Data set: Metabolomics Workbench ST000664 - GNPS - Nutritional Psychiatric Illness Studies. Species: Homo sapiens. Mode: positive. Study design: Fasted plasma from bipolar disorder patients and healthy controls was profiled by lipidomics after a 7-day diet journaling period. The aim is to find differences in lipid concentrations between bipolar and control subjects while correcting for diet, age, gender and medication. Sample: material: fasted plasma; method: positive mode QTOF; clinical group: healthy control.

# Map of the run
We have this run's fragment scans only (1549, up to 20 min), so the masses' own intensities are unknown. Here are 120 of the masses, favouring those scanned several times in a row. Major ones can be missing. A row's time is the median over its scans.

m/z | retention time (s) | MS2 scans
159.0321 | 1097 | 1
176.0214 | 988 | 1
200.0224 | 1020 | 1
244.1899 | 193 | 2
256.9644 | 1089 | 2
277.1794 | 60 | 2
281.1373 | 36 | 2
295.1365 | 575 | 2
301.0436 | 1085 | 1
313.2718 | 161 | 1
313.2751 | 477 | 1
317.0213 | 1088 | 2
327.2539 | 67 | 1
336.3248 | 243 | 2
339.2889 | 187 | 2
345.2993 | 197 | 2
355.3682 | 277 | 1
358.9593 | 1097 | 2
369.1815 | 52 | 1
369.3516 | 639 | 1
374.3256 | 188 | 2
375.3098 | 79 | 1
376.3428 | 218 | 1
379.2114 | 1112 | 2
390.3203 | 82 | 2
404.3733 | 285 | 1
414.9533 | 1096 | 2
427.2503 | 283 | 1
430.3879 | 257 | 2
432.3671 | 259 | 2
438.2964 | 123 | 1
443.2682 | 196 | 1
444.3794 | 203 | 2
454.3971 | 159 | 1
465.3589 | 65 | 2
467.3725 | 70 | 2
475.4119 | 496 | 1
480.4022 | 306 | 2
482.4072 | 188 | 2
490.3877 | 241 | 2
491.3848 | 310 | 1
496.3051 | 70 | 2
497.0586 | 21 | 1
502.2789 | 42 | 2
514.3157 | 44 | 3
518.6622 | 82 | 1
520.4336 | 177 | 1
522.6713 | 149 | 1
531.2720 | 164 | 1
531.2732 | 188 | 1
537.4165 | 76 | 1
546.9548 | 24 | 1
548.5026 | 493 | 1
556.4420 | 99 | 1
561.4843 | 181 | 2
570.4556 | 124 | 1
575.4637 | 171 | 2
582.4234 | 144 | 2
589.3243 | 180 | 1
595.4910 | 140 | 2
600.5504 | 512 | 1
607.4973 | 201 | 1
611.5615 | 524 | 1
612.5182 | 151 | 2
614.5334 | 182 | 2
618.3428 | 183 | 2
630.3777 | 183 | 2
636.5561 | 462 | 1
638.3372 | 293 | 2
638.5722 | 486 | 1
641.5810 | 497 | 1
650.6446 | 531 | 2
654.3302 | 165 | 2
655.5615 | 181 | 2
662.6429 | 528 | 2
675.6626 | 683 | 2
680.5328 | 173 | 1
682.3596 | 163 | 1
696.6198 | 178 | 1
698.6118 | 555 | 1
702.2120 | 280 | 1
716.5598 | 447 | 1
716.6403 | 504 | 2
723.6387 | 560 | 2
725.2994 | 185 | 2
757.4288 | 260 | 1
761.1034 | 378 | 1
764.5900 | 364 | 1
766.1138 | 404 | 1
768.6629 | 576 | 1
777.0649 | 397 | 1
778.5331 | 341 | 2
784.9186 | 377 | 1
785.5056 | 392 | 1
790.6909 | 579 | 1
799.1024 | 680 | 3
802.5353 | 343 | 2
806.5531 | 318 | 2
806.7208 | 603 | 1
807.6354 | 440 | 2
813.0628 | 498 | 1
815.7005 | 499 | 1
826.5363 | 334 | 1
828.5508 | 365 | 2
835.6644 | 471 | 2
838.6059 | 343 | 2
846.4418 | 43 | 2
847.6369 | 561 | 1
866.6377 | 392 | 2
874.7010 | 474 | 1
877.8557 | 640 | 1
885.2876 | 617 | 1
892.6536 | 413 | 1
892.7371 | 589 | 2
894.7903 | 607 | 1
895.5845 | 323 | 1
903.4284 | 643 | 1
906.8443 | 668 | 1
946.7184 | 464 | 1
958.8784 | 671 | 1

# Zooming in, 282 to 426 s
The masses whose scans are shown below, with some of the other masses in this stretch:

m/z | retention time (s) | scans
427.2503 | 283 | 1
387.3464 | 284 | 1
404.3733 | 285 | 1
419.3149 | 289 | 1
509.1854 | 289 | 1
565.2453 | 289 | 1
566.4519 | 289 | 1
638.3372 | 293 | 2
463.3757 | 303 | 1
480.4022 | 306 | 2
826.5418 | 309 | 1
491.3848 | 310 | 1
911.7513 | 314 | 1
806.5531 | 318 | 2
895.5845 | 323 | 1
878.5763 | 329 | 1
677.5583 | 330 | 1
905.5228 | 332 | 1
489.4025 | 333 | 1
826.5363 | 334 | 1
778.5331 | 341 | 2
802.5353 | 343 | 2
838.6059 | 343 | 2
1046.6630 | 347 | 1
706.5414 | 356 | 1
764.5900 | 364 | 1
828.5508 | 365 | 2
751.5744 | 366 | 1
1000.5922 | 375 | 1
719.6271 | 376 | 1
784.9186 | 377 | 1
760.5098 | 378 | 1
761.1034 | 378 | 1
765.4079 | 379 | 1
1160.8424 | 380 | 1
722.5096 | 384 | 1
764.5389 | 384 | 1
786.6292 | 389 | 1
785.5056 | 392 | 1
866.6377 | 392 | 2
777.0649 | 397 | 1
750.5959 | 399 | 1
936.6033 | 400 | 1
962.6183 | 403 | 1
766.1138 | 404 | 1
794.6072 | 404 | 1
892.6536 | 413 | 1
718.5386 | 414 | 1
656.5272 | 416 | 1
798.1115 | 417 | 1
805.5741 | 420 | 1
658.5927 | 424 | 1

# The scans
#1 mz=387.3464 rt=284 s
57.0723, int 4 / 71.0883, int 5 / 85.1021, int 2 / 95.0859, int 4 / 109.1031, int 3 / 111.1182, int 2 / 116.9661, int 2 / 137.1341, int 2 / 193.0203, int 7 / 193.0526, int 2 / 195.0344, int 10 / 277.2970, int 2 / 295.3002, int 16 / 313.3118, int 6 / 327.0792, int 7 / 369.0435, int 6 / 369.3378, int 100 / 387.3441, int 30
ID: Tentatively the lipid MG 20:0 (C23H46O4, [M+H]+). A better scan would help confirm this.
Peak assignments: 95.0859 = C7H11+; 295.3002 = C20H39O+ loss of C3H8O3; 313.3118 = C20H41O2+ loss of C3H6O2; 369.3378 = C23H45O3+ loss of H2O; 387.3441 = C23H47O4+ precursor

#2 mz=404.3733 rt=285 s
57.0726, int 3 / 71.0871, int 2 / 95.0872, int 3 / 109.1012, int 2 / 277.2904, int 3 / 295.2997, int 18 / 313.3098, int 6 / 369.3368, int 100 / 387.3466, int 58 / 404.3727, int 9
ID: Elutes with scan 1, and together they fit one molecule, C23H46O4, as [M+H]+ there and [M+NH4]+ here. Tentatively the lipid MG 20:0 (C23H46O4, [M+NH4]+).
Peak assignments: 295.2997 = C20H39O+; 313.3098 = C20H41O2+ loss of C3H9NO2; 369.3368 = C23H45O3+ loss of H2O + NH3; 387.3466 = C23H47O4+ loss of NH3; 404.3727 = C23H50NO4+ precursor

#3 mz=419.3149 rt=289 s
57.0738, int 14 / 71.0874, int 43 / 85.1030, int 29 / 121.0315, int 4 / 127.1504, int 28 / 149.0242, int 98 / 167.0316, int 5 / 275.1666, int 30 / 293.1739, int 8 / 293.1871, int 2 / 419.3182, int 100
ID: Ion C26H43O4+, likely [M+H]+ of C26H42O4; structure open. Class: Benzene and substituted derivatives. A better scan would help confirm this.
Ranked candidates for C26H42O4 [M+H]+: Diisononyl phthalate, CC(C)CCCCCCOC(=O)c1ccccc1C(=O)OCCCCCCC(C)C 0.10; Bis(3,5,5-trimethylhexyl) phthalate, CC(CCOC(=O)c1ccccc1C(=O)OCCC(C)CC(C)(C)C)CC(C)(C)C 0.10; Dinonyl phthalate, CCCCCCCCCOC(=O)c1ccccc1C(=O)OCCCCCCCCC 0.06; something else 0.74
Peak assignments: 149.0242 = C8H5O3+; 275.1666 = C17H23O3+; 293.1739 = C17H25O4+; 419.3182 = C26H43O4+ precursor

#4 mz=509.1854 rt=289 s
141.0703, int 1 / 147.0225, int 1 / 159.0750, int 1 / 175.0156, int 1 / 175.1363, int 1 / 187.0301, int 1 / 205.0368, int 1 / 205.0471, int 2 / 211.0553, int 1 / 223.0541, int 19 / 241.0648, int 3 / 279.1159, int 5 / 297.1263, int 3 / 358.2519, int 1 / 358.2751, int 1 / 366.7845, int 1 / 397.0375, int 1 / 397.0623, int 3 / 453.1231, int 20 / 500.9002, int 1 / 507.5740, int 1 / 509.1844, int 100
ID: Likely metal adduct ion.

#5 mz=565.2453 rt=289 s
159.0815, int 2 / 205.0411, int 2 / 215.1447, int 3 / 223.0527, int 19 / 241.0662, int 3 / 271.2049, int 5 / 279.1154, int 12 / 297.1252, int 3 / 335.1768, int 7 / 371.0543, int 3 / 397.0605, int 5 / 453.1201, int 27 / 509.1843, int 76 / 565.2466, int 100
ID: Ion formula probably C29H43O7P2+.
Peak assignments: 215.1447 = C15H19O+; 223.0527 = C11H12O3P+; 271.2049 = C19H27O+; 279.1154 = C15H20O3P+; 397.0605 = C17H19O7P2+; 509.1843 = C25H35O7P2+ loss of C4H8; 565.2466 = C29H43O7P2+ precursor

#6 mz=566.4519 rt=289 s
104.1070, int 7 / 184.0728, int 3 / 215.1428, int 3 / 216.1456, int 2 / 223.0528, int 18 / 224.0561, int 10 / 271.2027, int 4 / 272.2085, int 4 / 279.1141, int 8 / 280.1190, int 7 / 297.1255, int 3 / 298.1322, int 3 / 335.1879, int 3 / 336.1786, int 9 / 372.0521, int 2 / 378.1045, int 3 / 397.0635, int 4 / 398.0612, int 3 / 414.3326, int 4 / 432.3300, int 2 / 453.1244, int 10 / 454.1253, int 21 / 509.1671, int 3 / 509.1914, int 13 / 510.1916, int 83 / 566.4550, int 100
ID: Ion formula probably C30H65NO6P+.

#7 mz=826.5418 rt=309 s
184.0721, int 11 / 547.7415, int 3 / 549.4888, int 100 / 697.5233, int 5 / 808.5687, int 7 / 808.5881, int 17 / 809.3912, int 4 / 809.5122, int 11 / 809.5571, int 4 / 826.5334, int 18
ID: Lipid: PI 32:1 (C41H77O13P, [M+NH4]+).
Peak assignments: 549.4888 = C35H65O4+; 697.5233 = C40H73O9+

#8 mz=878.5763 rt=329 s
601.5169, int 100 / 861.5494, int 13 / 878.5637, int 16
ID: Ion C45H85NO13P+, likely [M+NH4]+ of C45H81O13P; structure open. Class: Glycerophospholipids.
Peak assignments: 601.5169 = C39H69O4+; 861.5494 = C45H82O13P+ loss of NH3

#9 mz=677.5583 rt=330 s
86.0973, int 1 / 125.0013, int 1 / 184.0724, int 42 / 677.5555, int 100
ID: sphingomyelin; SM 32:0;O2; C37H77N2O6P; [M+H]+.

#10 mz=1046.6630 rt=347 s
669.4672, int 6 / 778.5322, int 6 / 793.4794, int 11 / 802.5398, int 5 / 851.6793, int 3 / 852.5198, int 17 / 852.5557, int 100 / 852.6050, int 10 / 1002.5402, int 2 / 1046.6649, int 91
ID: Ion formula probably C52H97NNaO18+. This ion alone may not settle the call.
Peak assignments: 793.4794 = C36H73O18+; 852.5557 = C39H82NO18+; 1046.6649 = C52H97NNaO18+ precursor

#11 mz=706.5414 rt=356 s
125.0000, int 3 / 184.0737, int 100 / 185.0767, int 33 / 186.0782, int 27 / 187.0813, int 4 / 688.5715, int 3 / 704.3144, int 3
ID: Level 3: PC 30:0 | C38H76NO8P | [M+H]+.
Peak assignments: 184.0737 = C5H15NO4P+

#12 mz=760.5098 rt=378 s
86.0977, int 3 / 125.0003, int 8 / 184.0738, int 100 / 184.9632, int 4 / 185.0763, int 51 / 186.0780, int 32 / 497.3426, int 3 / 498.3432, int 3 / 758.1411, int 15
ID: Lipid PS 34:2 (C40H74NO10P, [M+H]+); chains and positions are not fixed.
Peak assignments: 125.0003 = C2H6O4P+; 184.0738 = C5H15NO4P+

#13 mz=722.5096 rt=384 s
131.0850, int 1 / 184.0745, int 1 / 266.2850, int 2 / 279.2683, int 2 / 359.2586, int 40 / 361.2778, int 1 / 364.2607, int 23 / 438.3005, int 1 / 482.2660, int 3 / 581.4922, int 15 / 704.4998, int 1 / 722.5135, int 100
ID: Ion C41H73NO7P+, likely [M+H]+ of C41H72NO7P; structure open. Class: Glycerophospholipids.
Peak assignments: 266.2850 = C18H36N+; 279.2683 = C19H35O+; 359.2586 = C23H35O3+; 364.2607 = C18H39NO4P+; 482.2660 = C25H41NO6P+; 722.5135 = C41H73NO7P+ precursor

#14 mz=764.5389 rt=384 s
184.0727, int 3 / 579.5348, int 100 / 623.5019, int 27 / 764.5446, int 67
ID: Level 3: PS 34:0 | C40H78NO10P | [M+H]+.
Peak assignments: 579.5348 = C37H71O4+; 623.5019 = C34H72O7P+; 764.5446 = C40H79NO10P+ precursor

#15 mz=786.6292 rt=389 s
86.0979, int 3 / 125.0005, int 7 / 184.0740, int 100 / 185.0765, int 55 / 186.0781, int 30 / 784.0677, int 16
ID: Ion formula probably C45H87NO7P+. What was isolated is the M+2 isotope of that ion.

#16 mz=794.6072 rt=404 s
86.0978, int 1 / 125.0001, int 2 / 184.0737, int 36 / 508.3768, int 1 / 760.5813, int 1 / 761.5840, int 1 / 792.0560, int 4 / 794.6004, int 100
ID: Level 3: PC O-38:5 | C46H84NO7P | [M+H]+. Sum composition; the individual chains are not resolved.
Peak assignments: 125.0001 = C2H6O4P+; 184.0737 = C5H15NO4P+; 794.6004 = C46H85NO7P+ precursor

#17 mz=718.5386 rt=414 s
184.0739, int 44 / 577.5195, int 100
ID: Ion formula C39H77NO8P+; adduct and structure open. Class: Glycerophospholipids.
Peak assignments: 184.0739 = C5H15NO4P+; 577.5195 = C37H69O4+

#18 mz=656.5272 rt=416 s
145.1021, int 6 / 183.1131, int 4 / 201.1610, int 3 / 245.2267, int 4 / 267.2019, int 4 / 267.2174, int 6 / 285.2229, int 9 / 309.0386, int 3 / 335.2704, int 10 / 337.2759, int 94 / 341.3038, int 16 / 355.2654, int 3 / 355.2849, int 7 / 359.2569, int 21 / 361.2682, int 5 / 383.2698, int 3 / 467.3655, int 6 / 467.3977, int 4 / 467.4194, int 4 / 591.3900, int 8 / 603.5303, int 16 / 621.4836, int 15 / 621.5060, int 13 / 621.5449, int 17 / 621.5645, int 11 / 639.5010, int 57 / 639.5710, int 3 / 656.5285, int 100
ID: Level 3: DG 18:2_20:5 | C41H66O5 | [M+NH4]+.
Peak assignments: 145.1021 = C11H13+; 245.2267 = C18H29+; 285.2229 = C20H29O+; 337.2759 = C21H37O3+; 341.3038 = C21H41O3+; 355.2849 = C21H39O4+; 359.2569 = C23H35O3+; 639.5010 = C41H67O5+ loss of NH3; 656.5285 = C41H70NO5+ precursor

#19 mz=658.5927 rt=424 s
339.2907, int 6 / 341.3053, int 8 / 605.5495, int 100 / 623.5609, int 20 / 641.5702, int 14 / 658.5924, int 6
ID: Ion formula probably C39H80NO6+.
Peak assignments: 339.2907 = C21H39O3+; 341.3053 = C21H41O3+; 605.5495 = C39H73O4+ loss of 2 H2O + NH3; 623.5609 = C39H75O5+ loss of H2O + NH3; 641.5702 = C39H77O6+ loss of NH3; 658.5924 = C39H80NO6+ precursor

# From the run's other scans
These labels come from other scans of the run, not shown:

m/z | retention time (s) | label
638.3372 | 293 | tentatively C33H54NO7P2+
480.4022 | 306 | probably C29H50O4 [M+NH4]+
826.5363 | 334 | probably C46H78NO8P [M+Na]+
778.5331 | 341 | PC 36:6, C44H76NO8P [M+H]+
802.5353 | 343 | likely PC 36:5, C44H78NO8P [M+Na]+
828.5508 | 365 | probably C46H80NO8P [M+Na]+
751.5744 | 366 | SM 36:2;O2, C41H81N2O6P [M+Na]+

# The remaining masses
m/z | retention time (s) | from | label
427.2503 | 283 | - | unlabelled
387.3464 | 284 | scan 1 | tentatively MG 20:0, C23H46O4 [M+H]+
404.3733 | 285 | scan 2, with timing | probably [M+NH4]+ of the molecule that gives 387.3464 (tentatively MG 20:0)
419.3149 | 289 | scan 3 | probably C26H42O4 [M+H]+
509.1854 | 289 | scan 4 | probably a metal adduct ion
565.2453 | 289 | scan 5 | tentatively C29H43O7P2+
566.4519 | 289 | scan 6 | tentatively C30H65NO6P+
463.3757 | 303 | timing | probably [M+H]+ of the molecule that gives 480.4022 (C29H50O4)
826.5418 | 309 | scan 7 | PI 32:1, C41H77O13P [M+NH4]+
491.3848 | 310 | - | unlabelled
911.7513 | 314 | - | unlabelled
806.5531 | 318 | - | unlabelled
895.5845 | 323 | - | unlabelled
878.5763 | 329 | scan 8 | probably C45H81O13P [M+NH4]+
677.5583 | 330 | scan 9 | SM 32:0;O2, C37H77N2O6P [M+H]+
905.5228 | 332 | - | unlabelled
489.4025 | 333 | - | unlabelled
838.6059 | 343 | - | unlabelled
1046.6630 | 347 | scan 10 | tentatively C52H97NNaO18+
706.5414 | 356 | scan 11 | PC 30:0, C38H76NO8P [M+H]+
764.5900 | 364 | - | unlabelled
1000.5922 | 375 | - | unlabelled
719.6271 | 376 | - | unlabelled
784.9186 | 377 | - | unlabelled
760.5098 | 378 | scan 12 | PS 34:2, C40H74NO10P [M+H]+
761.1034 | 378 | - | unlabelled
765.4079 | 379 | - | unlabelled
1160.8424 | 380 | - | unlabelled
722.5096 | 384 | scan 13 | probably C41H72NO7P [M+H]+
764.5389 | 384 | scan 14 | PS 34:0, C40H78NO10P [M+H]+
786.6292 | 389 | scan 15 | perhaps an isotope peak of C45H87NO7P+
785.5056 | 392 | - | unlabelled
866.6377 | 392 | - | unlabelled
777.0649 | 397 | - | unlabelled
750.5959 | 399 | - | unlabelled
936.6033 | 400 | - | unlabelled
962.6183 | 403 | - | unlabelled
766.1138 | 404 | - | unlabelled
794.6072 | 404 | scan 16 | PC O-38:5, C46H84NO7P [M+H]+
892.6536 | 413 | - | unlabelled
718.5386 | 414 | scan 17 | C39H77NO8P+
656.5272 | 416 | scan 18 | DG 18:2_20:5, C41H66O5 [M+NH4]+
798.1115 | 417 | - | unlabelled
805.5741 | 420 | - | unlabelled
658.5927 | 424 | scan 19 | tentatively C39H80NO6+

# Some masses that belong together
- At 284 s, 2 masses probably come from one molecule, tentatively MG 20:0 (C23H46O4): 387.3464 [M+H]+ and 404.3733 [M+NH4]+.
- At 306 s, 2 masses probably come from one molecule, C29H50O4: 480.4022 [M+NH4]+ and 463.3757 [M+H]+.